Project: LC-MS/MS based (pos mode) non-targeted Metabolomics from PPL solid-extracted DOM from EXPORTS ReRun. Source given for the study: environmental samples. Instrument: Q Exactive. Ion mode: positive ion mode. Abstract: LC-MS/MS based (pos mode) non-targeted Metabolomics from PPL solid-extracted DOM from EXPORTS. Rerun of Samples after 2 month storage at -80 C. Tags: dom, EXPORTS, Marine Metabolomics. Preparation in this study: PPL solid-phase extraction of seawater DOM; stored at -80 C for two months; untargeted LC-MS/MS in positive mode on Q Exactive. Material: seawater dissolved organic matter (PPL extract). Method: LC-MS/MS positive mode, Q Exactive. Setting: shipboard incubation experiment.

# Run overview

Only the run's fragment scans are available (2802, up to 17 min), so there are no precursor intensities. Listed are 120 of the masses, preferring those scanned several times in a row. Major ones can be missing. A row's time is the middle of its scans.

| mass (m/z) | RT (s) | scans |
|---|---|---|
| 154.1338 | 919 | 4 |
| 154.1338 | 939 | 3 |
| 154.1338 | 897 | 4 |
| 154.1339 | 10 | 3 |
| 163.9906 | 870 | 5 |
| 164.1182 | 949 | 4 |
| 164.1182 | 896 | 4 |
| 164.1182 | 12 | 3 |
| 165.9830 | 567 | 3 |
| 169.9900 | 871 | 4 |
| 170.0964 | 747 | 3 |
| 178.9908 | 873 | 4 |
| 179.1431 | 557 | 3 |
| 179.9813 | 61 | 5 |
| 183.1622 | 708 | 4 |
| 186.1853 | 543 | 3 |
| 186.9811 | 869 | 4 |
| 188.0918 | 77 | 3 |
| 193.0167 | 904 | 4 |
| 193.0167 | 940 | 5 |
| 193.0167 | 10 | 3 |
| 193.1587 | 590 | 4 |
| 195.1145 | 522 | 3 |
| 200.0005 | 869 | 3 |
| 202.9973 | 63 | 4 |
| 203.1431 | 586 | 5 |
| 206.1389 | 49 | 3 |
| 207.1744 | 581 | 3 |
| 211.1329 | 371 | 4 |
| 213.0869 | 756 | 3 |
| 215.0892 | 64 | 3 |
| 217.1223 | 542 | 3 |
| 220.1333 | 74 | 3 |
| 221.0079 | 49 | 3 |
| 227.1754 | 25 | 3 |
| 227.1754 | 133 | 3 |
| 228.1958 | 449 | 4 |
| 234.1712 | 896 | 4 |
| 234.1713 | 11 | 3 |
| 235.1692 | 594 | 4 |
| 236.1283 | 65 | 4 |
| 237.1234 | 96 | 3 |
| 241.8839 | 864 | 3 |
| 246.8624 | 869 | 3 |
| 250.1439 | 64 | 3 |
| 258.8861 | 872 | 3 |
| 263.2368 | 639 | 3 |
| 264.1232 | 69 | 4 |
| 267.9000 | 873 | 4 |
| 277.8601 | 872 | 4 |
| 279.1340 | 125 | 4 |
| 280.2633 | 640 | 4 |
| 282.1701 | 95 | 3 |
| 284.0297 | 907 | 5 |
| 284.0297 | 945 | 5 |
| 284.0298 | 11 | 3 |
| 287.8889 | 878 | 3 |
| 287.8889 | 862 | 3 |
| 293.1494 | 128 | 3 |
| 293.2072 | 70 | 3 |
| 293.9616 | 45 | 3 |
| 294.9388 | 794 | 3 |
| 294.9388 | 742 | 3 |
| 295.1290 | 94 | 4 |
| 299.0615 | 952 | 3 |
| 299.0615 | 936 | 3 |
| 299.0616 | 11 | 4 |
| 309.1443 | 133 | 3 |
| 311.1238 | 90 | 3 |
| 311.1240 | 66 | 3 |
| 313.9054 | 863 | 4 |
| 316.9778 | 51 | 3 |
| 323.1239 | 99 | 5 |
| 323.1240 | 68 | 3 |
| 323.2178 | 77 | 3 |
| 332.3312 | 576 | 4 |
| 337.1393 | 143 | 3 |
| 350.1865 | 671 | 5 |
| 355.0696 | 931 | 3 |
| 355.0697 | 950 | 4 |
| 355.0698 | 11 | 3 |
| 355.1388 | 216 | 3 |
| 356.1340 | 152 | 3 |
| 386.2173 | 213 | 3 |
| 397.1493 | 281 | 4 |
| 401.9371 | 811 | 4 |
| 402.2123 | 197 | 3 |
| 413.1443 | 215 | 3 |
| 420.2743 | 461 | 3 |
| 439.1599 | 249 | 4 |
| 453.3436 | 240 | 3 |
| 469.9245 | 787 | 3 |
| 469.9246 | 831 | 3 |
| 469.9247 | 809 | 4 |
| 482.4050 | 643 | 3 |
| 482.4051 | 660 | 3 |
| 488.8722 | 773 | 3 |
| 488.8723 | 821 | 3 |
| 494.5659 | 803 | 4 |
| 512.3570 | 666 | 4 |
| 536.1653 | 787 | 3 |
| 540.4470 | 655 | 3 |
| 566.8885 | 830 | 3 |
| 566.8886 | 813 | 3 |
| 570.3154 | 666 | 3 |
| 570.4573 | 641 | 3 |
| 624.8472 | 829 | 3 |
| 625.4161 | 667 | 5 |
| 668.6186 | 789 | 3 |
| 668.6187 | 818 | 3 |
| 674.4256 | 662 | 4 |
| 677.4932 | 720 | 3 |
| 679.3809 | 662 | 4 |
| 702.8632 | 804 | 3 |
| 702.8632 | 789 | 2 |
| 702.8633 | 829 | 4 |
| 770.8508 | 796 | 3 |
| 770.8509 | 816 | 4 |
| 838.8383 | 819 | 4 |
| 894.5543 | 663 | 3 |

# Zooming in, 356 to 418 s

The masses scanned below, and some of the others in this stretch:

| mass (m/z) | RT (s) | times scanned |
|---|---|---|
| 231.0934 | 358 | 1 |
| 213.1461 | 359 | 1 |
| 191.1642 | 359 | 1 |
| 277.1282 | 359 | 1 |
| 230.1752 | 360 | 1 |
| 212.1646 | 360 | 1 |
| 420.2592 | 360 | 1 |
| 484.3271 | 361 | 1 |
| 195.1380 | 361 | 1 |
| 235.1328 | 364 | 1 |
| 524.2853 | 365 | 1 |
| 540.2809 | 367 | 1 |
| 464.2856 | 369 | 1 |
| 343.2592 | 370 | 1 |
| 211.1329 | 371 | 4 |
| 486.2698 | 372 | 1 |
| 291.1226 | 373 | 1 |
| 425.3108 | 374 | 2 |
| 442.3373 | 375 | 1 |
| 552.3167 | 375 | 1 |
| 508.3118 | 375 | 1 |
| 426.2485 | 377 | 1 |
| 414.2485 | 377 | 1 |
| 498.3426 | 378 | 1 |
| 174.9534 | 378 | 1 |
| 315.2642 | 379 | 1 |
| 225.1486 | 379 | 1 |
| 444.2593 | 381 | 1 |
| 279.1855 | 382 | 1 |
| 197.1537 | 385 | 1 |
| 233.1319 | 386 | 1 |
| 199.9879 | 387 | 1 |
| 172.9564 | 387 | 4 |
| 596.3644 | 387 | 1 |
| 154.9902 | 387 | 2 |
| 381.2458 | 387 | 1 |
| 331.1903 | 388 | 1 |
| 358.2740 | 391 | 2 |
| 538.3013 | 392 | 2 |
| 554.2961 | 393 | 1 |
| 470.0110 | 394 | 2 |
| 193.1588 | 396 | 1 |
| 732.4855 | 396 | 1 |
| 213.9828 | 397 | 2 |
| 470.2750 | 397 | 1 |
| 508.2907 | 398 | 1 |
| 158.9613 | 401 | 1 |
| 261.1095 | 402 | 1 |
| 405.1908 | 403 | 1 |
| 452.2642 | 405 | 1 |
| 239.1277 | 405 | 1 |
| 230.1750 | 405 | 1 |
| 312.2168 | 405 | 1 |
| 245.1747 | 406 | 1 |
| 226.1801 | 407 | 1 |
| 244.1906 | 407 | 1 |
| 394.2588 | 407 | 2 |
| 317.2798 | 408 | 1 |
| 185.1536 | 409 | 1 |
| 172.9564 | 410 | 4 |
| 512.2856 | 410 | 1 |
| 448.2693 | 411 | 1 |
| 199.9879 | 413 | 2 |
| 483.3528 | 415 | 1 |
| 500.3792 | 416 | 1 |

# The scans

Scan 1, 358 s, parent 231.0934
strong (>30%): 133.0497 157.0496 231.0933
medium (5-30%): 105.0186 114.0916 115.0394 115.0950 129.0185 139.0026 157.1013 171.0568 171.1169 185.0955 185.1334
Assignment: Ion formula probably C14H16OP+. The call may need more than this one scan. Much of the strong signal is not assigned to this ion.

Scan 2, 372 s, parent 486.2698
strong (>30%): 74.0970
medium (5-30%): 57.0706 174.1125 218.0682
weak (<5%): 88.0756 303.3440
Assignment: Low-mass fragments fit 174.1125 C8H16NO3+, 74.0970 C4H12N+.

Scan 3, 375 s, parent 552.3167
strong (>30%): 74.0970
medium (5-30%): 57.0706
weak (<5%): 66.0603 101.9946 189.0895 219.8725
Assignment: Ranked ion formulas (unconfirmed): C29H46NO9+ 0.21. Low-mass fragments fit 74.0970 C4H12N+.

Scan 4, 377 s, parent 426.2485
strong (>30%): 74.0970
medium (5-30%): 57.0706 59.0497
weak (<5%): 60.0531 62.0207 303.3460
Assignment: Ranked ion formulas (unconfirmed): C22H36NO7+ 0.65. Under C22H36NO7+: peaks explained: 59.0497 C3H7O+, 57.0706 C4H9+.

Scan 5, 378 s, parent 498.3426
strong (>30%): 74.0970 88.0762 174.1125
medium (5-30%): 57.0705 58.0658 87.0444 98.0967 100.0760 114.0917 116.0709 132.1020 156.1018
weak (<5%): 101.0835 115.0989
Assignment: Ranked ion formulas (unconfirmed): C27H48NO7+ 0.83. Under C27H48NO7+: assigned product ions: 174.1125 C8H16NO3+, 156.1018 C8H14NO2+, 132.1020 C6H14NO2+, 116.0709 C5H10NO2+, 114.0917 C6H12NO+, 100.0760 C5H10NO+, 98.0967 C6H12N+, 88.0762 C4H10NO+, 87.0444 C4H7O2+, 74.0970 C4H12N+, 58.0658 C3H8N+, 57.0705 C4H9+.

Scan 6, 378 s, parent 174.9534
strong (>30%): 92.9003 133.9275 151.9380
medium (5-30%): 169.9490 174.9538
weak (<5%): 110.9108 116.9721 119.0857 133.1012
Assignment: Reads as inorganic or metal-containing ion. Estimated probability 0.80.

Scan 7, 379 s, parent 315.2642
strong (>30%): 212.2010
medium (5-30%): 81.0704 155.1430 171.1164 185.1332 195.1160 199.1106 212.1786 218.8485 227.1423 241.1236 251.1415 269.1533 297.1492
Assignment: Ion C17H35N2O3+, likely [M+H]+ of C17H34N2O3; structure open. Estimated probability 0.87. Likely class: Carboxylic acids and derivatives.
Annotated peaks: m/z 81.0704 C6H9+; m/z 155.1430 C10H19O+; m/z 171.1164 C13H15+; m/z 212.2010 C13H26NO+
Possible structures (probability): 2-[3-(decanoylamino)propyl-dimethylazaniumyl]acetate, CCCCCCCCCC(=O)NCCC[N+](C)(C)CC(=O)[O-] as [M+H]+ (0.35); carboxymethyl-[3-(decanoylamino)propyl]-dimethylazanium, CCCCCCCCCC(=O)NCCC[N+](C)(C)CC(=O)O as [M]+ (0.03); something else (0.62)

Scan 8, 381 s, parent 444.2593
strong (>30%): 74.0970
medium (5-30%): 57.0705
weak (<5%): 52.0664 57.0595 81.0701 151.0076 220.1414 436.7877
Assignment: Ion formula probably C22H38NO8+. Estimated probability 0.52.
Annotated peaks: m/z 57.0705 C4H9+; m/z 74.0970 C4H12N+
Possible structures for C22H34O8 [M+NH4]+ (probability): Patridoid II, COC1C=C(CO)C2C1=C(COC(=O)CC(C)C)C(OC)OC2OC(=O)CC(C)C (0.11); something else (0.89)

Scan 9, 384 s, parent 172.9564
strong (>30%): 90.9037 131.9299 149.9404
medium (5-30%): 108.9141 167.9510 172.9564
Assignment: Reads as inorganic or metal-containing ion. Estimated probability 0.80.

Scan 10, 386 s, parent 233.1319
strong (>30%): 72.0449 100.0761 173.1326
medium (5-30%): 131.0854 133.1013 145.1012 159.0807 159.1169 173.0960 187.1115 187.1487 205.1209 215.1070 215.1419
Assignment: Ion formula probably C18H17+. The call may need more than this one scan. Much of the strong signal is not assigned to this ion.

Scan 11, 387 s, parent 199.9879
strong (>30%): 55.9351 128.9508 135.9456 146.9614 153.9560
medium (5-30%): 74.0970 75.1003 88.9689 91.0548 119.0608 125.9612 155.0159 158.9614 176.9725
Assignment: Reads as inorganic or metal-containing ion. Estimated probability 0.80.

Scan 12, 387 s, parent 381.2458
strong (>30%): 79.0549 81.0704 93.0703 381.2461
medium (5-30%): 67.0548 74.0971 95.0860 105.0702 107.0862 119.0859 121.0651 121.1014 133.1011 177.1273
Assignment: Low-mass fragments fit 133.1011 C10H13+, 121.1014 C9H13+, 121.0651 C8H9O+, 119.0859 C9H11+, 107.0862 C8H11+, 105.0702 C8H9+, 95.0860 C7H11+, 93.0703 C7H9+, 81.0704 C6H9+, 79.0549 C6H7+, 67.0548 C5H7+.

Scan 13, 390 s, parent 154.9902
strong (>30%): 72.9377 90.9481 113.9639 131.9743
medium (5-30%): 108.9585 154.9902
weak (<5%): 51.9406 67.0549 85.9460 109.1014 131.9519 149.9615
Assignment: Reads as inorganic or metal-containing ion. Estimated probability 0.80.

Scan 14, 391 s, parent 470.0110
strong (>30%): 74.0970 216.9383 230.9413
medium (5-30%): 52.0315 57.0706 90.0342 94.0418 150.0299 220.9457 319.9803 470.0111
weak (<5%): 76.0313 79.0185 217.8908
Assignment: Low-mass fragments fit 150.0299 C6H4N3O2+, 90.0342 C6H4N+, 74.0970 C4H12N+.

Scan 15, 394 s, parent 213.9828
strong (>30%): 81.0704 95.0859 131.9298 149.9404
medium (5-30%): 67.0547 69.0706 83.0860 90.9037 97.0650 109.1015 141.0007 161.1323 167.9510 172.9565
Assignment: Reads as iron adduct ion (FeC6H9N3Cl+). Estimated probability 0.67.

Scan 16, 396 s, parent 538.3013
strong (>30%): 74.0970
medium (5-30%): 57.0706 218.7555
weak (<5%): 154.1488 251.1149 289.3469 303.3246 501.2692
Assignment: Ranked ion formulas (unconfirmed): C28H44NO9+ 0.23. Low-mass fragments fit 74.0970 C4H12N+.

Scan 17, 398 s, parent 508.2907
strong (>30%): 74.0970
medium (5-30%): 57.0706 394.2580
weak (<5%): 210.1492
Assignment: Ion C27H42NO8+, likely [M+H]+ of C27H41NO8; structure open. This scan alone may not settle the call. Estimated probability 0.74.
Annotated peaks: m/z 57.0706 C4H9+; m/z 74.0970 C4H12N+
Possible structures for C27H41NO8 [M+H]+ (probability): CCCCCC(=O)OC(Cc1ccc(OC(=O)C(C)C)c(OC(=O)C(C)C)c1)(NC(C)CC)C(=O)O (0.08); CCCC(=O)OC(Cc1ccc(OC(=O)C(C)CC)c(OC(=O)C(C)CC)c1)(NC(C)CC)C(=O)O (0.04); CCC(C)NC(Cc1ccc(OC(=O)C(C)C)c(OC(=O)C(C)C)c1)(OC(=O)CC(C)(C)C)C(=O)O (0.04); CCCC(=O)OC(Cc1ccc(OC(=O)CC(C)C)c(OC(=O)CC(C)C)c1)(NC(C)CC)C(=O)O (0.03); something else (0.81)

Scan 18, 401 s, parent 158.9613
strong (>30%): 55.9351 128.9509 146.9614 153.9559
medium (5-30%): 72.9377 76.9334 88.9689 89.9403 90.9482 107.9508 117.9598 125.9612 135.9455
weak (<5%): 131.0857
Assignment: Reads as salt cluster ion. Estimated probability 0.80.

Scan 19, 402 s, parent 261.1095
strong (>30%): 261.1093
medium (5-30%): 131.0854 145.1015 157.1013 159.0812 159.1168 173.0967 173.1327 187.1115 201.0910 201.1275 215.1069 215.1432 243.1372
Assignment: Ion C13H18NaO4+, likely [M+Na]+ of C13H18O4; structure open. Estimated probability 0.86.
Annotated peaks: m/z 131.0854 C10H11+; m/z 145.1015 C11H13+; m/z 157.1013 C12H13+; m/z 159.0812 C11H11O+; m/z 159.1168 C12H15+; m/z 173.0967 C12H13O+; m/z 187.1115 C13H15O+; m/z 201.0910 C13H13O2+; m/z 261.1093 precursor

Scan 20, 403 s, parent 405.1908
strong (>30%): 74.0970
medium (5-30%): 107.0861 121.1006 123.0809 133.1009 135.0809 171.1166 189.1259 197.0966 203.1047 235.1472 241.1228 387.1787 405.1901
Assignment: Ion formula probably C22H29O7+. Much of the strong signal is not assigned to this ion.

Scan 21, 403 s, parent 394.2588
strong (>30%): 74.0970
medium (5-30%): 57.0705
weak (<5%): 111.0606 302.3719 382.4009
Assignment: Ion C22H36NO5+, likely [M+H]+ of C22H35NO5; structure open. Estimated probability 0.72.
Annotated peaks: m/z 57.0705 C4H9+; m/z 74.0970 C4H12N+
Possible structures for C22H35NO5 [M+H]+ (probability): CCCN(C)C(=O)CCc1cc(OCC(C)C)c(OC=O)c(OCC(C)C)c1 (0.10); something else (0.90)

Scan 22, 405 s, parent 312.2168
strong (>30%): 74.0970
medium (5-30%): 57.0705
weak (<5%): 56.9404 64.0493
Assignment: Composition C17H30NO4+; not identified further. Estimated probability 1.00.
Annotated peaks: m/z 57.0705 C4H9+; m/z 74.0970 C4H12N+

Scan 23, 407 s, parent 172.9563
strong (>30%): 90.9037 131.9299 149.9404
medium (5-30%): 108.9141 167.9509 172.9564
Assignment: Reads as inorganic or metal-containing ion. Estimated probability 0.80.

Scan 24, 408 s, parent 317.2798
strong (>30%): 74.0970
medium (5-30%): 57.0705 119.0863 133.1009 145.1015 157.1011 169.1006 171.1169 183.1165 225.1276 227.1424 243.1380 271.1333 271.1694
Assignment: Ranked ion formulas (unconfirmed): C17H37N2O3+ 0.29. Low-mass fragments fit 74.0970 C4H12N+.

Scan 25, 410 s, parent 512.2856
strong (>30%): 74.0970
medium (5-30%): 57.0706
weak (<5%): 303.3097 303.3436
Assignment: Ranked ion formulas (unconfirmed): C26H42NO9+ 0.41. Low-mass fragments fit 74.0970 C4H12N+.

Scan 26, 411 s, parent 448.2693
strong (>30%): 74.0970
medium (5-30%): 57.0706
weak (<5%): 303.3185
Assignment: Ranked ion formulas (unconfirmed): C25H38NO6+ 0.44. Low-mass fragments fit 74.0970 C4H12N+.

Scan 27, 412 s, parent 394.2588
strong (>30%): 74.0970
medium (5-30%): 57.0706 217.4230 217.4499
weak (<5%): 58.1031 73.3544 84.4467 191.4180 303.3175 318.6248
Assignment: Composition C22H36NO5+; not identified further. Estimated probability 0.99.
Annotated peaks: m/z 57.0706 C4H9+; m/z 74.0970 C4H12N+

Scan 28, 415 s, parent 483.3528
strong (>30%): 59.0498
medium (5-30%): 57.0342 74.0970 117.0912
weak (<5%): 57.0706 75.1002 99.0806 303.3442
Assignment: Likely PPG (8), CC(O)COC(C)COC(C)COC(C)COC(C)COC(C)COC(C)COC(C)CO or a close isomer (C24H50O9, [M+H]+). Estimated probability 0.78. Likely class: Organooxygen compounds.
Annotated peaks: m/z 57.0342 C3H5O+; m/z 59.0498 C3H7O+; m/z 117.0912 C6H13O2+
Possible structures for C24H50O9 [M+H]+ (probability): PPG (8), CC(O)COC(C)COC(C)COC(C)COC(C)COC(C)COC(C)COC(C)CO (0.43); CC(O)COC(C)COC(C)COC(C)COCC(C)OCC(C)OCC(C)OCC(C)O (0.06); something else (0.51)

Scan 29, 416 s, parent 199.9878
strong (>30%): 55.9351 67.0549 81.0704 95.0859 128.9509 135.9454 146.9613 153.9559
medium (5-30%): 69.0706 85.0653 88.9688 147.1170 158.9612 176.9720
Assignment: Reads as iron adduct ion (FeC5H8N2O3+). Estimated probability 0.97.

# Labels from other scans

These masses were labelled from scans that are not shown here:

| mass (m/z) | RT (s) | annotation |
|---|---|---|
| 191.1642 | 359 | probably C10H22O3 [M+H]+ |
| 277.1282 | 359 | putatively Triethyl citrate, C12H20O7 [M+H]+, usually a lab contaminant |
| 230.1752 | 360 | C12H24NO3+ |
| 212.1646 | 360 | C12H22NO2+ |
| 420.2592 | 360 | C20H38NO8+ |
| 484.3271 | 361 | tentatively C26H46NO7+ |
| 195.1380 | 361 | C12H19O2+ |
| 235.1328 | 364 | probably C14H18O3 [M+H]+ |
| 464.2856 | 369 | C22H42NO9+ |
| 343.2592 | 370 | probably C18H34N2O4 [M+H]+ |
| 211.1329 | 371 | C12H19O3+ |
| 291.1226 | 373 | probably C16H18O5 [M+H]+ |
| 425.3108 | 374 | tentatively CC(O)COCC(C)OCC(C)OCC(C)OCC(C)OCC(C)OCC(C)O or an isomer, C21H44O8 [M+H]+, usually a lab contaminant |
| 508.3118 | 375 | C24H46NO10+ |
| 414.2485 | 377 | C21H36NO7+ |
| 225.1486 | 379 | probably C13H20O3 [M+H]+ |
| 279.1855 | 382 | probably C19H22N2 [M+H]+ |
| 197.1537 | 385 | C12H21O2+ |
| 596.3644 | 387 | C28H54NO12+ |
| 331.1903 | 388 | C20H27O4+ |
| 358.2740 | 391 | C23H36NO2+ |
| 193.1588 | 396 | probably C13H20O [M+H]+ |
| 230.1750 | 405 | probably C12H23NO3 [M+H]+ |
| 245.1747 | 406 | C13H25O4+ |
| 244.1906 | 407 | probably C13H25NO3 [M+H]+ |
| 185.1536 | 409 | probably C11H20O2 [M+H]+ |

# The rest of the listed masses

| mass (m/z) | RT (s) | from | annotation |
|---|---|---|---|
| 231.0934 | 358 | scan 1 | tentatively C14H16OP+ (the spectrum may be mixed) |
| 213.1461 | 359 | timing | probably [M+Na]+ of the molecule that gives 191.1642 (C10H22O3) |
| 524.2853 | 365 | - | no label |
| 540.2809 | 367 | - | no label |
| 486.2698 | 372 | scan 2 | no label |
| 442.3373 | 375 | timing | probably [M+NH4]+ of the molecule that gives 425.3108 (tentatively CC(O)COCC(C)OCC(C)OCC(C)OCC(C)OCC(C)OCC(C)O or an isomer), usually a lab contaminant |
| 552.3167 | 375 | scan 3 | no label |
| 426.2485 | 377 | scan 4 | no label |
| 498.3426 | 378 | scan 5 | no label |
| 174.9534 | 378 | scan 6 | probably an inorganic or metal-containing ion |
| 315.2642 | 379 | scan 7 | probably C17H34N2O3 [M+H]+ |
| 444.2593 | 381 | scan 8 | tentatively C22H38NO8+ |
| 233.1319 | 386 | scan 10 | tentatively C18H17+ (the spectrum may be mixed) |
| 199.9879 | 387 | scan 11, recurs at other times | probably an inorganic or metal-containing ion (perhaps background, or a peak's tail) |
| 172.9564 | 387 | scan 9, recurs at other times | probably an inorganic or metal-containing ion (perhaps background, or a peak's tail) |
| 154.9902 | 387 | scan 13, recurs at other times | probably an inorganic or metal-containing ion (perhaps background, or a peak's tail) |
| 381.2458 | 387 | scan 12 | no label |
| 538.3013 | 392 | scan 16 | no label |
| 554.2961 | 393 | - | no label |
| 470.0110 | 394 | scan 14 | no label |
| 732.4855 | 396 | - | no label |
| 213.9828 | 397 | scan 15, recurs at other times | probably an iron adduct ion (perhaps background, or a peak's tail) |
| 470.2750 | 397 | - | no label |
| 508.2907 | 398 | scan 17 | probably C27H41NO8 [M+H]+ |
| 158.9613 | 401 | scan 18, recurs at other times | probably a salt cluster ion (perhaps background, or a peak's tail) |
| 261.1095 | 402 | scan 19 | probably C13H18O4 [M+Na]+ |
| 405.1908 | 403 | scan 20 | tentatively C22H29O7+ (the spectrum may be mixed) |
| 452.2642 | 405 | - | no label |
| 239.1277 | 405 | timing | probably [M+H]+ of the molecule that gives 261.1095 (C13H18O4) |
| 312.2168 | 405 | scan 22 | C17H30NO4+ |
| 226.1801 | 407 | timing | probably [M+H-H2O]+ of the molecule that gives 244.1906 (C13H25NO3) |
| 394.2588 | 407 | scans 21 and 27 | probably C22H35NO5 [M+H]+ |
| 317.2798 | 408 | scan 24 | no label |
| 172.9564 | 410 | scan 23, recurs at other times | probably an inorganic or metal-containing ion (perhaps background, or a peak's tail) |
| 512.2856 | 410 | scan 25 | no label |
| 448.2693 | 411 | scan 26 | no label |
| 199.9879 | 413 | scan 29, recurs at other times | probably an iron adduct ion (perhaps background, or a peak's tail) |
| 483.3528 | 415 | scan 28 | likely PPG (8) or an isomer, C24H50O9 [M+H]+, usually a lab contaminant |
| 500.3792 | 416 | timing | probably [M+NH4]+ of the molecule that gives 483.3528 (likely PPG (8) or an isomer), usually a lab contaminant |

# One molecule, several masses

- At 359 s, 2 masses probably come from one molecule, C10H22O3: 191.1642 [M+H]+ and 213.1461 [M+Na]+.
- At 374 s, 2 masses probably come from one molecule, tentatively CC(O)COCC(C)OCC(C)OCC(C)OCC(C)OCC(C)OCC(C)O or an isomer (C21H44O8), usually a lab contaminant: 425.3108 [M+H]+ and 442.3373 [M+NH4]+.
- At 402 s, 2 masses probably come from one molecule, C13H18O4: 261.1095 [M+Na]+ and 239.1277 [M+H]+.
- At 407 s, 2 masses probably come from one molecule, C13H25NO3: 244.1906 [M+H]+ and 226.1801 [M+H-H2O]+.
- At 415 s, 2 masses probably come from one molecule, likely PPG (8) or an isomer (C24H50O9), usually a lab contaminant: 483.3528 [M+H]+ and 500.3792 [M+NH4]+.